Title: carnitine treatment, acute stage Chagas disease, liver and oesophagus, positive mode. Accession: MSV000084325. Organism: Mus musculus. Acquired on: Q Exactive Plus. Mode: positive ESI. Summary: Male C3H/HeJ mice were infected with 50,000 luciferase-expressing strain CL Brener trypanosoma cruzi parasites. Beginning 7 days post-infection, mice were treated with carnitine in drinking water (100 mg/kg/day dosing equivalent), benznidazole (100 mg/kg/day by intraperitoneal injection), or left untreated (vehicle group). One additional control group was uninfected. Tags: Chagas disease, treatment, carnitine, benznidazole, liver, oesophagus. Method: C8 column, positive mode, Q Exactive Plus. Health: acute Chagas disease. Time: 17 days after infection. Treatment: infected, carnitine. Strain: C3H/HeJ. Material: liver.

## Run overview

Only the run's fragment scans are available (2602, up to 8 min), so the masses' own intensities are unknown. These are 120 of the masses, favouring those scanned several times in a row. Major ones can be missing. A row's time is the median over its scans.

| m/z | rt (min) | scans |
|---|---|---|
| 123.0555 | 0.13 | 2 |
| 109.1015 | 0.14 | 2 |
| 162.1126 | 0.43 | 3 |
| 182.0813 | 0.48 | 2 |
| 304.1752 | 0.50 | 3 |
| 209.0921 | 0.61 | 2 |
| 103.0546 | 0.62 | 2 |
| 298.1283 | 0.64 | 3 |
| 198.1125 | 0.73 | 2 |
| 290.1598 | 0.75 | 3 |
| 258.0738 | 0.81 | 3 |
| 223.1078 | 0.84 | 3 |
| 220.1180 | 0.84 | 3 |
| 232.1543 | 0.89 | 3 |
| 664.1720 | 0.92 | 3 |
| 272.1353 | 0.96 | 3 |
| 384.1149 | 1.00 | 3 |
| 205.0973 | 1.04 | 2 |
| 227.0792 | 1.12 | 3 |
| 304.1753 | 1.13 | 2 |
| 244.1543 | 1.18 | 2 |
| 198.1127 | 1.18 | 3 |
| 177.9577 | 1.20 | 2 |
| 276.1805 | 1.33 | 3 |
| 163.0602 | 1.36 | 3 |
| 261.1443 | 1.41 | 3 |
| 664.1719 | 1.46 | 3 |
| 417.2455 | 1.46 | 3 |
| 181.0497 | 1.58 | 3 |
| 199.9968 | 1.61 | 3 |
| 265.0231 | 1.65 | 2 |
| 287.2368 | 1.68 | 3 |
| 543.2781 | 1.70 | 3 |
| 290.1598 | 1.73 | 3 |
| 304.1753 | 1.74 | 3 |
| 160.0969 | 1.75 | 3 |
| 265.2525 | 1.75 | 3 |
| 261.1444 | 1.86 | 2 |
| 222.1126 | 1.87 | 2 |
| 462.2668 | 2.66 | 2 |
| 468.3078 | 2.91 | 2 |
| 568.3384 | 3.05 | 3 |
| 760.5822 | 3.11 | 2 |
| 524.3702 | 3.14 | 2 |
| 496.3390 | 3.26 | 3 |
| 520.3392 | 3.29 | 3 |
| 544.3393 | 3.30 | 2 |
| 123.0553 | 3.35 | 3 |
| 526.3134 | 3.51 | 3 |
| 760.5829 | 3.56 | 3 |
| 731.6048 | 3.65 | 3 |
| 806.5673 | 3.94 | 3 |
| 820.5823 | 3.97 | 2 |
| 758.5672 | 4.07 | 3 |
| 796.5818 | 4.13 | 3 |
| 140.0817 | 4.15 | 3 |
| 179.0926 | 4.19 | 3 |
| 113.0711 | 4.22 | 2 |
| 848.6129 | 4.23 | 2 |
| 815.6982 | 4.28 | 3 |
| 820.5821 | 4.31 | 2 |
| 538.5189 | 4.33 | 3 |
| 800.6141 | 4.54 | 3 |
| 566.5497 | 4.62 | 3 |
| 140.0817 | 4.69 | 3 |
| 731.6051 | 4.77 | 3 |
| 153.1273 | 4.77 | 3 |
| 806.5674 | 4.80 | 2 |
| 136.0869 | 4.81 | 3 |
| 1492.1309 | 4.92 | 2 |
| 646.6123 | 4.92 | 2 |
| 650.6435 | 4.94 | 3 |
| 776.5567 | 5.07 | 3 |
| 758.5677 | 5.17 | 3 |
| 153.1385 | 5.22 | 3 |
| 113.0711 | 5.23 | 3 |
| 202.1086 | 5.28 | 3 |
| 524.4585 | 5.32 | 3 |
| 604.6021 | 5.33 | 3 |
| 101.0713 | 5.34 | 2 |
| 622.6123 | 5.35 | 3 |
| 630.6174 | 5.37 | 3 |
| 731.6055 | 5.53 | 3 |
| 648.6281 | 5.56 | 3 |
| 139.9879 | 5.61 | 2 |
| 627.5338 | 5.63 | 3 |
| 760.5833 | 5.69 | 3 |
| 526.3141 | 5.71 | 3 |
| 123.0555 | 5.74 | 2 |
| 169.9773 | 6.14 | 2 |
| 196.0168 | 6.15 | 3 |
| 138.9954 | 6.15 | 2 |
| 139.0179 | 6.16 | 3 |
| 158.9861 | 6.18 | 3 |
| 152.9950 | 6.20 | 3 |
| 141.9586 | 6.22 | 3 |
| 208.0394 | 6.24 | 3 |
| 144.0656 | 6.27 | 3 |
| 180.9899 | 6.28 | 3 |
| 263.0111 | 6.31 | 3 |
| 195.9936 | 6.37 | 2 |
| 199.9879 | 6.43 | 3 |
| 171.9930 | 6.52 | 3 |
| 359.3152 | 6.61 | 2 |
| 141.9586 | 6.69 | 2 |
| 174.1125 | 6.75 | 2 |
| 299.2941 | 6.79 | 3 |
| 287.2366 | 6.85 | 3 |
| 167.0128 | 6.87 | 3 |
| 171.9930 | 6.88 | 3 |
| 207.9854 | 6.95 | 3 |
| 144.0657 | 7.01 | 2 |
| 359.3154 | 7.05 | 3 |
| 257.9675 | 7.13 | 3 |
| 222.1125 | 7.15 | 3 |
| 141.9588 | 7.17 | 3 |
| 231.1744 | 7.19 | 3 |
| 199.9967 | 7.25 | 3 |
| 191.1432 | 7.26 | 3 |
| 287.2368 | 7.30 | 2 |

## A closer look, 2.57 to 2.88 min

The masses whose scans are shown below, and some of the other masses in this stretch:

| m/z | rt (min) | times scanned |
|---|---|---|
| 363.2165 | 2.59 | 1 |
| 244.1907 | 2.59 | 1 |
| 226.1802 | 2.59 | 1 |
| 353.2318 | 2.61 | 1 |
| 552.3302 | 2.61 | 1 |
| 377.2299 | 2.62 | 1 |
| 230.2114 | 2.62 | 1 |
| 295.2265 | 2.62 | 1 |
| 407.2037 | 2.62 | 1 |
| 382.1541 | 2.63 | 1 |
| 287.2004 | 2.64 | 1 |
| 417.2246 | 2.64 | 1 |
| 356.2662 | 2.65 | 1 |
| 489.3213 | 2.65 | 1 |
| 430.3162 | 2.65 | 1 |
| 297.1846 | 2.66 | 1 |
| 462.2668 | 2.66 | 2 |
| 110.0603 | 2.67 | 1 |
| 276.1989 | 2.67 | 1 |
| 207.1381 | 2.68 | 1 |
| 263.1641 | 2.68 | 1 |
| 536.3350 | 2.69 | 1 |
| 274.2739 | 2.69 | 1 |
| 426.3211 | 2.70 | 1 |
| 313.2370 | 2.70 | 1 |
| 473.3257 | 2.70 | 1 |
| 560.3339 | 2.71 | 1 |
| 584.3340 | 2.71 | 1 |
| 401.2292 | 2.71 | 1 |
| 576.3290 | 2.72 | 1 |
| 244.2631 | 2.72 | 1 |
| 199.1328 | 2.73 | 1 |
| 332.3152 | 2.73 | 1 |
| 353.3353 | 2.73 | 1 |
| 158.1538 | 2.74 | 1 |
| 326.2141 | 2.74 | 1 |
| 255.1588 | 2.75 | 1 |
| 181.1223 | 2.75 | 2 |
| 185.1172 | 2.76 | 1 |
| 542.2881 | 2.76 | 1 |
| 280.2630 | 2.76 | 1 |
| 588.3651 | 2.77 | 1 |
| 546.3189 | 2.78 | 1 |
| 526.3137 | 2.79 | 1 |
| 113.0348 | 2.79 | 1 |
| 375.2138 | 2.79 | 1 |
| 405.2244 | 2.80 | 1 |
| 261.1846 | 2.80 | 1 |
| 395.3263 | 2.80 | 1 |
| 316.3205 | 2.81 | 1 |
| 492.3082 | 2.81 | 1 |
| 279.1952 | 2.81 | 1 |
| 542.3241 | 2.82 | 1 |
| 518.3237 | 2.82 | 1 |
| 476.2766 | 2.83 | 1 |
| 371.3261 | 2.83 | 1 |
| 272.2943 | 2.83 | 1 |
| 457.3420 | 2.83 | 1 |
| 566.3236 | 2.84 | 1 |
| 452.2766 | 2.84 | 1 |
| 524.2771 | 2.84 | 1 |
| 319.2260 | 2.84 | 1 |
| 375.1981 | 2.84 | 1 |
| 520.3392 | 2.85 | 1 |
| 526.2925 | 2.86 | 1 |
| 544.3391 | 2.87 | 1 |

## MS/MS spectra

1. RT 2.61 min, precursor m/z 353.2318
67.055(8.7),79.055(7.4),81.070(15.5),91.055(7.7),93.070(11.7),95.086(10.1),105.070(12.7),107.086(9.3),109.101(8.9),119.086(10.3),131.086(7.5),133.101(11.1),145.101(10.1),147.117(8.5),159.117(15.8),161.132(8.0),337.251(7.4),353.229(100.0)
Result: Tentative composition C18H34NaO5+.
Peaks: 67.055 C5H7+ | 79.055 C6H7+ | 81.070 C6H9+ | 91.055 C7H7+ | 93.070 C7H9+ | 95.086 C7H11+ | 105.070 C8H9+ | 107.086 C8H11+ | 109.101 C8H13+ | 119.086 C9H11+ | 131.086 C10H11+ | 133.101 C10H13+ | 145.101 C11H13+ | 147.117 C11H15+ | 159.117 C12H15+ | 161.132 C12H17+ | 353.229 precursor

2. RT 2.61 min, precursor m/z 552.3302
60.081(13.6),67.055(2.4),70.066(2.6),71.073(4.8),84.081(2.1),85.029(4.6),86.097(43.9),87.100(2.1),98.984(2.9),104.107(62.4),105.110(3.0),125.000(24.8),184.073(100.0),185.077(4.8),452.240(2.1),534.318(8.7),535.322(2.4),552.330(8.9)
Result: Tentatively the lipid LPC 18:2;O2 (C26H50NO9P, [M+H]+).
Peaks: 60.081 C3H10N+ | 85.029 C4H5O2+ | 86.097 C5H12N+ | 104.107 C5H14NO+ | 125.000 C2H6O4P+ | 184.073 C5H15NO4P+ | 534.318 C26H49NO8P+ | 552.330 precursor

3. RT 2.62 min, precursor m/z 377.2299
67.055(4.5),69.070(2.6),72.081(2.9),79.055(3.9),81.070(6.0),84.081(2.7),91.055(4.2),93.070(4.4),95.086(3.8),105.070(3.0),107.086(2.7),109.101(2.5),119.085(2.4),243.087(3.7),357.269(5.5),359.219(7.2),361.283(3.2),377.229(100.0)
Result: Fragments with one fitting formula: 119.085 C9H11+, 109.101 C8H13+, 107.086 C8H11+, 105.070 C8H9+, 95.086 C7H11+, 93.070 C7H9+, 91.055 C7H7+, 84.081 C5H10N+, 81.070 C6H9+, 79.055 C6H7+, 72.081 C4H10N+, 69.070 C5H9+, 67.055 C5H7+. Often a marker: 91.055 (benzyl or tropylium), 84.081 (lysine or pipecolate immonium); isomers are possible. No confident formula. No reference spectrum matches.

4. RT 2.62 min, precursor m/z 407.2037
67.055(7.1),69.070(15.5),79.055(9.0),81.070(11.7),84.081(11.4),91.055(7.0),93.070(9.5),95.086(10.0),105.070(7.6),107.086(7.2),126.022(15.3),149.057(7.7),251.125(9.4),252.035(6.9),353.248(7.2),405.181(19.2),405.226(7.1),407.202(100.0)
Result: Fragments with one fitting formula: 107.086 C8H11+, 105.070 C8H9+, 95.086 C7H11+, 93.070 C7H9+, 91.055 C7H7+, 84.081 C5H10N+, 81.070 C6H9+, 79.055 C6H7+, 69.070 C5H9+, 67.055 C5H7+. Often a marker: 91.055 (benzyl or tropylium), 84.081 (lysine or pipecolate immonium); isomers are possible. No confident formula. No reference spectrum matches.

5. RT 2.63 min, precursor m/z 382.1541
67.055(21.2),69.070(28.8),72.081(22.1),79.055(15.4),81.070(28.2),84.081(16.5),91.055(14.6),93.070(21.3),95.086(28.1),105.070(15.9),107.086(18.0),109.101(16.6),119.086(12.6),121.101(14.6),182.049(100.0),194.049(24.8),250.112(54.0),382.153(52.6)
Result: Tentative composition C16H24N5O4S+.
Peaks: 67.055 C5H7+ | 69.070 C5H9+ | 72.081 C4H10N+ | 79.055 C6H7+ | 81.070 C6H9+ | 84.081 C5H10N+ | 91.055 C7H7+ | 93.070 C7H9+ | 95.086 C7H11+ | 105.070 C8H9+ | 107.086 C8H11+ | 109.101 C8H13+ | 119.086 C9H11+ | 121.101 C9H13+ | 382.153 precursor
Structure candidates for C16H23N5O4S [M+H]+, most likely first: CSc1nc(NCC=C(C)C)c2ncn(C3OC(CO)C(O)C3O)c2n1 44% | none of these 56%

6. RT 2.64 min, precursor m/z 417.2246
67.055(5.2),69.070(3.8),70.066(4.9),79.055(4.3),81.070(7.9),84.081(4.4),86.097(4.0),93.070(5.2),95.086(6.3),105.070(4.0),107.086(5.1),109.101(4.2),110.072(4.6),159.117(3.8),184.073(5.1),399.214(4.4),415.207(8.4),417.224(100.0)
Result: Losses from the precursor: H2O to 399.214. Fragments with one fitting formula: 159.117 C12H15+, 109.101 C8H13+, 107.086 C8H11+, 105.070 C8H9+, 95.086 C7H11+, 93.070 C7H9+, 86.097 C5H12N+, 84.081 C5H10N+, 81.070 C6H9+, 79.055 C6H7+, 70.066 C4H8N+, 69.070 C5H9+, 67.055 C5H7+. Often a marker: 84.081 (lysine or pipecolate immonium), 70.066 (proline immonium); isomers are possible. Ranked ion formulas (unconfirmed): C19H33N2O8+, score 0.17. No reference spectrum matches.

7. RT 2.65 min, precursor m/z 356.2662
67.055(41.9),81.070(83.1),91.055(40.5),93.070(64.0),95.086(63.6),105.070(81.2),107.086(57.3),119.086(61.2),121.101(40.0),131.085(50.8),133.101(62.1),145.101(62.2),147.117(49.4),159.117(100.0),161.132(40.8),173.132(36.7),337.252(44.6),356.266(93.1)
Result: Fragments with one fitting formula: 173.132 C13H17+, 161.132 C12H17+, 159.117 C12H15+, 147.117 C11H15+, 145.101 C11H13+, 133.101 C10H13+, 131.085 C10H11+, 121.101 C9H13+, 119.086 C9H11+, 107.086 C8H11+, 105.070 C8H9+, 95.086 C7H11+, 93.070 C7H9+, 91.055 C7H7+, 81.070 C6H9+, 67.055 C5H7+. Often a marker: 91.055 (benzyl or tropylium); isomers are possible. No confident formula. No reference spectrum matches.

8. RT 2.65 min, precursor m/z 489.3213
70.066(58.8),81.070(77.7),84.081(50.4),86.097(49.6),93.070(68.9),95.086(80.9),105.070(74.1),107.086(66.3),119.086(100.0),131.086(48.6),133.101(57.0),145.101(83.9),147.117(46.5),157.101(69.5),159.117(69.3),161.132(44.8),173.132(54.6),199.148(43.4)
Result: Fragments with one fitting formula: 173.132 C13H17+, 161.132 C12H17+, 159.117 C12H15+, 157.101 C12H13+, 147.117 C11H15+, 145.101 C11H13+, 133.101 C10H13+, 131.086 C10H11+, 119.086 C9H11+, 107.086 C8H11+, 105.070 C8H9+, 95.086 C7H11+, 93.070 C7H9+, 86.097 C5H12N+, 84.081 C5H10N+, 81.070 C6H9+, 70.066 C4H8N+. Often a marker: 84.081 (lysine or pipecolate immonium), 70.066 (proline immonium); isomers are possible. Ranked ion formulas (unconfirmed): C30H41N4O2+, score 0.27. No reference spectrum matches.

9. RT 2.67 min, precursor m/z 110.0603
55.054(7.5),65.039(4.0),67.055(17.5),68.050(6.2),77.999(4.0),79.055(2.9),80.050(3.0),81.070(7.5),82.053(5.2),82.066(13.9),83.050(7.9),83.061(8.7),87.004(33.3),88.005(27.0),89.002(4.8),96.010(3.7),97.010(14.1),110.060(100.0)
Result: Composition C6H8NO+; not identified further. This scan alone may not settle the call.

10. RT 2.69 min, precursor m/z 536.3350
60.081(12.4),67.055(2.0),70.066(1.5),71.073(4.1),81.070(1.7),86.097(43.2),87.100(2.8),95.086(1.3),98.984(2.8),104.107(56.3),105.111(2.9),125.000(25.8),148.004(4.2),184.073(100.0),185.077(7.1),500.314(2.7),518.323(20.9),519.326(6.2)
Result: Ion C26H51NO8P+, likely [M+H]+ of C26H50NO8P; structure open. Likely class: Glycerophospholipids.
Peaks: 60.081 C3H10N+ | 86.097 C5H12N+ | 104.107 C5H14NO+ | 125.000 C2H6O4P+ | 184.073 C5H15NO4P+ | 518.323 C26H49NO7P+

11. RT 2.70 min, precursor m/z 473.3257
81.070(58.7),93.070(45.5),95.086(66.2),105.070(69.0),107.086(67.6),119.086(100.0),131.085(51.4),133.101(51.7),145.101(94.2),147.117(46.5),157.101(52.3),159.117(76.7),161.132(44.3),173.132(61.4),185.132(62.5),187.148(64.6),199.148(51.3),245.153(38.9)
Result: Fragments with one fitting formula: 173.132 C13H17+, 161.132 C12H17+, 159.117 C12H15+, 157.101 C12H13+, 147.117 C11H15+, 145.101 C11H13+, 133.101 C10H13+, 131.085 C10H11+, 119.086 C9H11+, 107.086 C8H11+, 105.070 C8H9+, 95.086 C7H11+, 93.070 C7H9+, 81.070 C6H9+. No confident formula. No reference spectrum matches.

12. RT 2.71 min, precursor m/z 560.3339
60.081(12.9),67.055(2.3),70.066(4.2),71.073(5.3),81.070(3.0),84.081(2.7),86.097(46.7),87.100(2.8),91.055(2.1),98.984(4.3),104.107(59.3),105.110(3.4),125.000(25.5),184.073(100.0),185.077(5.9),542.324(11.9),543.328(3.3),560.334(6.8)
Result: Ion C28H51NO8P+, likely [M+H]+ of C28H50NO8P; structure open. Likely class: Glycerophospholipids.
Peaks: 60.081 C3H10N+ | 70.066 C4H8N+ | 86.097 C5H12N+ | 98.984 H4O4P+ | 104.107 C5H14NO+ | 125.000 C2H6O4P+ | 184.073 C5H15NO4P+ | 542.324 C28H49NO7P+ | 560.334 precursor

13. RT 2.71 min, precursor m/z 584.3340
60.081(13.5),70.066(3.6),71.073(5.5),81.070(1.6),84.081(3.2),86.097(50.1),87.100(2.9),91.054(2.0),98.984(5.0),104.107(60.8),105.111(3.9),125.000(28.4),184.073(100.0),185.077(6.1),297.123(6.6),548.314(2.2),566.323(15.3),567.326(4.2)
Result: Tentatively the lipid LPC 22:6;O (C30H50NO8P, [M+H]+).
Peaks: 60.081 C3H10N+ | 86.097 C5H12N+ | 98.984 H4O4P+ | 104.107 C5H14NO+ | 125.000 C2H6O4P+ | 184.073 C5H15NO4P+ | 566.323 C30H49NO7P+

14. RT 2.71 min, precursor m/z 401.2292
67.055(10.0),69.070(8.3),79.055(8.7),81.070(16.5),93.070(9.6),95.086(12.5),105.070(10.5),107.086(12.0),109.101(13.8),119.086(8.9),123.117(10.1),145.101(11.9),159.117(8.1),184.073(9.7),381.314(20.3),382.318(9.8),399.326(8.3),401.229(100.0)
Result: Fragments with one fitting formula: 159.117 C12H15+, 145.101 C11H13+, 123.117 C9H15+, 119.086 C9H11+, 109.101 C8H13+, 107.086 C8H11+, 105.070 C8H9+, 95.086 C7H11+, 93.070 C7H9+, 81.070 C6H9+, 79.055 C6H7+, 69.070 C5H9+, 67.055 C5H7+. No confident formula. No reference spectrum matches.

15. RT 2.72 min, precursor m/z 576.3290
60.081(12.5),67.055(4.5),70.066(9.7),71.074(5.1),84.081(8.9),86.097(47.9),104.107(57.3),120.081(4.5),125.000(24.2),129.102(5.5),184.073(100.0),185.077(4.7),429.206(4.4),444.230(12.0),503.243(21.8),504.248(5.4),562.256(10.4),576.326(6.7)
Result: Ion C28H51NO9P+, likely [M+H]+ of C28H50NO9P; structure open. Likely class: Glycerophospholipids.
Peaks: 60.081 C3H10N+ | 67.055 C5H7+ | 70.066 C4H8N+ | 84.081 C5H10N+ | 86.097 C5H12N+ | 104.107 C5H14NO+ | 120.081 C8H10N+ | 125.000 C2H6O4P+ | 184.073 C5H15NO4P+ | 429.206 C21H34O7P+ | 444.230 C25H35NO4P+ | 503.243 C24H40O9P+ | 576.326 precursor

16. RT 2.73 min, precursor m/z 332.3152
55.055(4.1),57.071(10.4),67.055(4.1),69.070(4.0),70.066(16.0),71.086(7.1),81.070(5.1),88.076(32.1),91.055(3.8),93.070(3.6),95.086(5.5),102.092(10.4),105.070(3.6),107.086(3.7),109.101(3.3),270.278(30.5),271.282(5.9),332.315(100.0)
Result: Tentative composition C19H42NO3+.
Peaks: 55.055 C4H7+ | 57.071 C4H9+ | 67.055 C5H7+ | 69.070 C5H9+ | 71.086 C5H11+ | 81.070 C6H9+ | 91.055 C7H7+ | 93.070 C7H9+ | 95.086 C7H11+ | 105.070 C8H9+ | 107.086 C8H11+ | 109.101 C8H13+ | 270.278 C17H36NO+ | 332.315 precursor

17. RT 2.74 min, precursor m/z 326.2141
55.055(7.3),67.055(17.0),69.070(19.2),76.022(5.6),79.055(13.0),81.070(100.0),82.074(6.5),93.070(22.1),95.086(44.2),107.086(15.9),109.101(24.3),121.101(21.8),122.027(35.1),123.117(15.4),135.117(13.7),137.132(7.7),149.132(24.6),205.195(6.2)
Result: Tentatively S-farnesylcysteine, CC(C)=CCCC(C)=CCCC(C)=CCSCC(N)C(=O)O (C18H31NO2S, [M+H]+). Likely class: Prenol lipids.
Peaks: 55.055 C4H7+ | 67.055 C5H7+ | 69.070 C5H9+ | 76.022 C2H6NS+ | 79.055 C6H7+ | 81.070 C6H9+ | 93.070 C7H9+ | 95.086 C7H11+ | 107.086 C8H11+ | 109.101 C8H13+ | 121.101 C9H13+ | 122.027 C3H8NO2S+ | 123.117 C9H15+ | 135.117 C10H15+ | 137.132 C10H17+ | 149.132 C11H17+ | 205.195 C15H25+
Structure candidates for C18H31NO2S [M+H]+, most likely first: S-farnesylcysteine, CC(C)=CCCC(C)=CCCC(C)=CCSCC(N)C(=O)O 70% | CC(C)=CCCC(C)=CCCC(C)=CCNC(CS)C(=O)O 8% | none of these 22%

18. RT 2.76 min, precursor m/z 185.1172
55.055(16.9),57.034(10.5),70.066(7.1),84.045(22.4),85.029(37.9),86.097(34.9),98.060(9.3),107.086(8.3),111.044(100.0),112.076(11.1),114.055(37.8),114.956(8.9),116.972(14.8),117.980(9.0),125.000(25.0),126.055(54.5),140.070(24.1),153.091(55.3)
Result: Losses from the precursor: CH4O to 153.091. Fragments with one fitting formula: 114.055 C5H8NO2+, 107.086 C8H11+, 85.029 C4H5O2+, 57.034 C3H5O+, 55.055 C4H7+. No confident formula. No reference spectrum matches.

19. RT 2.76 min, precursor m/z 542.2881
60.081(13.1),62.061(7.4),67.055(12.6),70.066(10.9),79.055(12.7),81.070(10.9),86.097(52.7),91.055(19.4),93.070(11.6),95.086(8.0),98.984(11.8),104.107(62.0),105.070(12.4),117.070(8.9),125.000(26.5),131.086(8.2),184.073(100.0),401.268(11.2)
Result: Fragments with one fitting formula: 131.086 C10H11+, 117.070 C9H9+, 105.070 C8H9+, 104.107 C5H14NO+, 95.086 C7H11+, 93.070 C7H9+, 91.055 C7H7+, 86.097 C5H12N+, 81.070 C6H9+, 79.055 C6H7+, 70.066 C4H8N+, 67.055 C5H7+, 62.061 C2H8NO+, 60.081 C3H10N+. Often a marker: 104.107 (choline), 91.055 (benzyl or tropylium); isomers are possible. Ranked ion formulas (unconfirmed): C27H45NO8P+, score 0.19. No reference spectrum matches.

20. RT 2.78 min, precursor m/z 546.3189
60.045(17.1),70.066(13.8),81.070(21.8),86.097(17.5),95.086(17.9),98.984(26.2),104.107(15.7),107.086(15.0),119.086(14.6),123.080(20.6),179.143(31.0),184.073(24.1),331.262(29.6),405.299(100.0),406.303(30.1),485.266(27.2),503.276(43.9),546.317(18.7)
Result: Tentative composition C27H49NO8P+.
Peaks: 60.045 C2H6NO+ | 70.066 C4H8N+ | 81.070 C6H9+ | 86.097 C5H12N+ | 95.086 C7H11+ | 98.984 H4O4P+ | 104.107 C5H14NO+ | 107.086 C8H11+ | 119.086 C9H11+ | 123.080 C8H11O+ | 179.143 C12H19O+ | 184.073 C5H15NO4P+ | 331.262 C22H35O2+ | 405.299 C25H41O4+ | 485.266 C25H42O7P+ | 503.276 C25H44O8P+ | 546.317 precursor

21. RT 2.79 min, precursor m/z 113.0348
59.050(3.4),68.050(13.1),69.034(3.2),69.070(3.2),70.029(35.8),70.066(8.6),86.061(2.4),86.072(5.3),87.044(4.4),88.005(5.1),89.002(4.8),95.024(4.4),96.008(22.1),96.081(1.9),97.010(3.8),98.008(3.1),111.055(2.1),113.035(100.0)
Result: Ion C4H5N2O2+, likely [M+H]+ of C4H4N2O2; structure open.
Peaks: 70.029 C3H4NO+ | 95.024 C4H3N2O+ | 96.008 C4H2NO2+ | 113.035 precursor
Structure candidates for C4H4N2O2 [M+H]+, most likely first: Uracil, O=c1cc[nH]c(=O)[nH]1 23% | none of these 77%

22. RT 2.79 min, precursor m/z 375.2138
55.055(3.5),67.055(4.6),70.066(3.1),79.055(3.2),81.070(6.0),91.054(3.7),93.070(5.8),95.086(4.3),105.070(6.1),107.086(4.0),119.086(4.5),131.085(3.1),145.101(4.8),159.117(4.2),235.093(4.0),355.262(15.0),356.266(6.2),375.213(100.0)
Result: Fragments with one fitting formula: 159.117 C12H15+, 145.101 C11H13+, 131.085 C10H11+, 119.086 C9H11+, 107.086 C8H11+, 105.070 C8H9+, 95.086 C7H11+, 93.070 C7H9+, 91.054 C7H7+, 81.070 C6H9+, 79.055 C6H7+, 70.066 C4H8N+, 67.055 C5H7+, 55.055 C4H7+. Often a marker: 91.054 (benzyl or tropylium), 70.066 (proline immonium); isomers are possible. No confident formula. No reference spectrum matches.

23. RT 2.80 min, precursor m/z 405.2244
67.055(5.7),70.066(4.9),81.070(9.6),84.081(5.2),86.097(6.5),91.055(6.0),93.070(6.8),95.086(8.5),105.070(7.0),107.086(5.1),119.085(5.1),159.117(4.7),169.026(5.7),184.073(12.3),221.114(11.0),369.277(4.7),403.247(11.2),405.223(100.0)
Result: Fragments with one fitting formula: 159.117 C12H15+, 119.085 C9H11+, 107.086 C8H11+, 105.070 C8H9+, 95.086 C7H11+, 93.070 C7H9+, 91.055 C7H7+, 86.097 C5H12N+, 84.081 C5H10N+, 81.070 C6H9+, 70.066 C4H8N+, 67.055 C5H7+. Often a marker: 91.055 (benzyl or tropylium), 84.081 (lysine or pipecolate immonium), 70.066 (proline immonium); isomers are possible. No confident formula. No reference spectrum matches.

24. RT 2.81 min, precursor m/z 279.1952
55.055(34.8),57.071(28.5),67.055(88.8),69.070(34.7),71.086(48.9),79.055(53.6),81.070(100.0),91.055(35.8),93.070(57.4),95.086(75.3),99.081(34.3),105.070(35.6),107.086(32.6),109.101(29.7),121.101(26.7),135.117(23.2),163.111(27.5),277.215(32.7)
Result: Fragments with one fitting formula: 135.117 C10H15+, 121.101 C9H13+, 109.101 C8H13+, 107.086 C8H11+, 105.070 C8H9+, 99.081 C6H11O+, 95.086 C7H11+, 93.070 C7H9+, 91.055 C7H7+, 81.070 C6H9+, 79.055 C6H7+, 71.086 C5H11+, 69.070 C5H9+, 67.055 C5H7+, 57.071 C4H9+, 55.055 C4H7+. Often a marker: 91.055 (benzyl or tropylium); isomers are possible. No confident formula. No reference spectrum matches.

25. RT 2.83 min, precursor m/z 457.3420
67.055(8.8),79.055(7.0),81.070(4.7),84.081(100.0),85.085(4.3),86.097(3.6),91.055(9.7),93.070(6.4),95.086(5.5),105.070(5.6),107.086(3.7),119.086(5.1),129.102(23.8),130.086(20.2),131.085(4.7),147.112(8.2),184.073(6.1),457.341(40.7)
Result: Tentatively the lipid FA 22:6 amide of lysine (C28H44N2O3, [M+H]+).
Peaks: 67.055 C5H7+ | 79.055 C6H7+ | 81.070 C6H9+ | 84.081 C5H10N+ | 91.055 C7H7+ | 93.070 C7H9+ | 95.086 C7H11+ | 105.070 C8H9+ | 119.086 C9H11+ | 129.102 C6H13N2O+ | 130.086 C6H12NO2+ | 131.085 C10H11+ | 147.112 C6H15N2O2+ | 457.341 precursor

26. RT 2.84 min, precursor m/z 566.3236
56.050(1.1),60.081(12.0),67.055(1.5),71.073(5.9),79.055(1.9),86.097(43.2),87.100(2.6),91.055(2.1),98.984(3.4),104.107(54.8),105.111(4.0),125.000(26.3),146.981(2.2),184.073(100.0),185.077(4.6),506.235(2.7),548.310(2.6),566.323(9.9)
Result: Tentative composition C28H50NNaO7P+. Another ion of the same compound would help confirm this.
Peaks: 60.081 C3H10N+ | 86.097 C5H12N+ | 104.107 C5H14NO+ | 566.323 precursor

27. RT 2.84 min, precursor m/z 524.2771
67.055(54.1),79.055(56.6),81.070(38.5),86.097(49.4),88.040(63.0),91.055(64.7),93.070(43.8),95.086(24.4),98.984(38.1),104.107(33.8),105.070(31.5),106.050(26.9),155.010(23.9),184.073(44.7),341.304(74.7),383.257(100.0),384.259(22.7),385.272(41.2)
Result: Ranked ion formulas (unconfirmed): C27H43NO7P+, score 0.68. If right, neutral C27H42NO7P, [M+H]+. Assuming C27H43NO7P+: peaks explained: 184.073 C5H15NO4P+, 155.010 C3H8O5P+, 106.050 C3H8NO3+, 105.070 C8H9+, 104.107 C5H14NO+, 98.984 H4O4P+, 95.086 C7H11+, 93.070 C7H9+, 91.055 C7H7+, 88.040 C3H6NO2+, 86.097 C5H12N+, 81.070 C6H9+, 79.055 C6H7+, 67.055 C5H7+. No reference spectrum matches.

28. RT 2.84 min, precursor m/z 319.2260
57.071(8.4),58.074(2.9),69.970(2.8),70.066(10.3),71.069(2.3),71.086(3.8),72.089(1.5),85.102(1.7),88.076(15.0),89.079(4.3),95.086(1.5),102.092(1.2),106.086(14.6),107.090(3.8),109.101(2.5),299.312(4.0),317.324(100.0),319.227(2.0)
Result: Fragments with one fitting formula: 106.086 C4H12NO2+, 88.076 C4H10NO+, 70.066 C4H8N+, 57.071 C4H9+. No confident formula. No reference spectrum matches.

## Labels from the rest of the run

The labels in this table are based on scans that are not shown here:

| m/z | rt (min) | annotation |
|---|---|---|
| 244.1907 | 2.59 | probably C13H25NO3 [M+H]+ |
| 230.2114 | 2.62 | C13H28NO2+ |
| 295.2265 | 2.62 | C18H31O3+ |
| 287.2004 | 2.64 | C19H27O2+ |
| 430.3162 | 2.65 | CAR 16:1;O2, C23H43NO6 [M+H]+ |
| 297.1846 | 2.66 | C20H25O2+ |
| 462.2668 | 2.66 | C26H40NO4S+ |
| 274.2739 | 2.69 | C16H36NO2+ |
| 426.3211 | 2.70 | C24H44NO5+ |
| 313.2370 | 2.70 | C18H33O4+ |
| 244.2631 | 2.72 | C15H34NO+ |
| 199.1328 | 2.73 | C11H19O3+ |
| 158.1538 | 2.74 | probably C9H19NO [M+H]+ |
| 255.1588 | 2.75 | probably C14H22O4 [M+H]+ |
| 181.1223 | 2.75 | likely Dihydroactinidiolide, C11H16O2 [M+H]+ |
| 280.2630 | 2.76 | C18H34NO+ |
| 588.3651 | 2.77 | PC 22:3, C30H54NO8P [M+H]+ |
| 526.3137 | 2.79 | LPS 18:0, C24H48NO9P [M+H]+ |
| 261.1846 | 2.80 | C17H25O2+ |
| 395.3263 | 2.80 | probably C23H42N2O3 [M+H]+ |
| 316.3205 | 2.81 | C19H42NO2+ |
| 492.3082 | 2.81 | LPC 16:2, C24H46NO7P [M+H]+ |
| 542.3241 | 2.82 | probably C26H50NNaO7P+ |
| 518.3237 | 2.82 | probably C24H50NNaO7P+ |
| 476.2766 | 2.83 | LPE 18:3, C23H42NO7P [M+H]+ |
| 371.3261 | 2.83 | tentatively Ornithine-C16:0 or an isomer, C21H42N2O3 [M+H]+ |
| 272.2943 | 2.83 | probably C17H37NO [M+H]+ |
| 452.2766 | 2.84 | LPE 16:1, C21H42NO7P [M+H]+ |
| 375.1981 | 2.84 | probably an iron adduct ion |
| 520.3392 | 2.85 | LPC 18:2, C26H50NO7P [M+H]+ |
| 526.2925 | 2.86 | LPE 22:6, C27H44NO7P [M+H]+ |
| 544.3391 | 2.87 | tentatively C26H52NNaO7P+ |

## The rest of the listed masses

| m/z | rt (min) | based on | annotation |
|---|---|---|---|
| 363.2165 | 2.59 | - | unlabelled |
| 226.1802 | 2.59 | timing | probably [M+H-H2O]+ of the molecule that gives 244.1907 (C13H25NO3) |
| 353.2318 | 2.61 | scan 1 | tentatively C18H34NaO5+ |
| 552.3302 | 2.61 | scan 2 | tentatively LPC 18:2;O2, C26H50NO9P [M+H]+ |
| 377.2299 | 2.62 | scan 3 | unlabelled |
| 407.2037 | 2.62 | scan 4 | unlabelled |
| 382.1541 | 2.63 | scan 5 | tentatively C16H24N5O4S+ |
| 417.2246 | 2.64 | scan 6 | unlabelled |
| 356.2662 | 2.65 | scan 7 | unlabelled |
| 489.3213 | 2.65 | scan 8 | unlabelled |
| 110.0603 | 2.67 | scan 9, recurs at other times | probably C6H8NO+ (perhaps background, or a peak's tail) |
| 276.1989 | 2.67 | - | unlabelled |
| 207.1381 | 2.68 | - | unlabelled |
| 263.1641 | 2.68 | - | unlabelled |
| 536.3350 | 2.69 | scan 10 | probably C26H50NO8P [M+H]+ |
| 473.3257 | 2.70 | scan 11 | unlabelled |
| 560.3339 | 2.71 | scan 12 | probably C28H50NO8P [M+H]+ |
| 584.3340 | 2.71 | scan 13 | tentatively LPC 22:6;O, C30H50NO8P [M+H]+ |
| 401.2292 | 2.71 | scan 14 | unlabelled |
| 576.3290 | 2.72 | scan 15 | probably C28H50NO9P [M+H]+ |
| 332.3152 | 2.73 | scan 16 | tentatively C19H42NO3+ |
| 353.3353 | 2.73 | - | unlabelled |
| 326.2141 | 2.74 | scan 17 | tentatively S-farnesylcysteine, C18H31NO2S [M+H]+ |
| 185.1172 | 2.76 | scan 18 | unlabelled |
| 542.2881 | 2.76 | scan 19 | unlabelled |
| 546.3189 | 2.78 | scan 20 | tentatively C27H49NO8P+ |
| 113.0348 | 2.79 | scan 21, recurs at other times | probably C4H4N2O2 [M+H]+ (perhaps background, or a peak's tail) |
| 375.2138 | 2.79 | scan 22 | unlabelled |
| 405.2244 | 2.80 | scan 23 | unlabelled |
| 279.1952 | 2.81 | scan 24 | unlabelled |
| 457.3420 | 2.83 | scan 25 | tentatively FA 22:6 amide of lysine, C28H44N2O3 [M+H]+ |
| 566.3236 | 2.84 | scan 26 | tentatively C28H50NNaO7P+ |
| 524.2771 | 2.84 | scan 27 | unlabelled |
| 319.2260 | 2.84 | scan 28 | unlabelled |

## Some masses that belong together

- At 2.59 min, 2 masses probably come from one molecule, C13H25NO3: 244.1907 [M+H]+ and 226.1802 [M+H-H2O]+.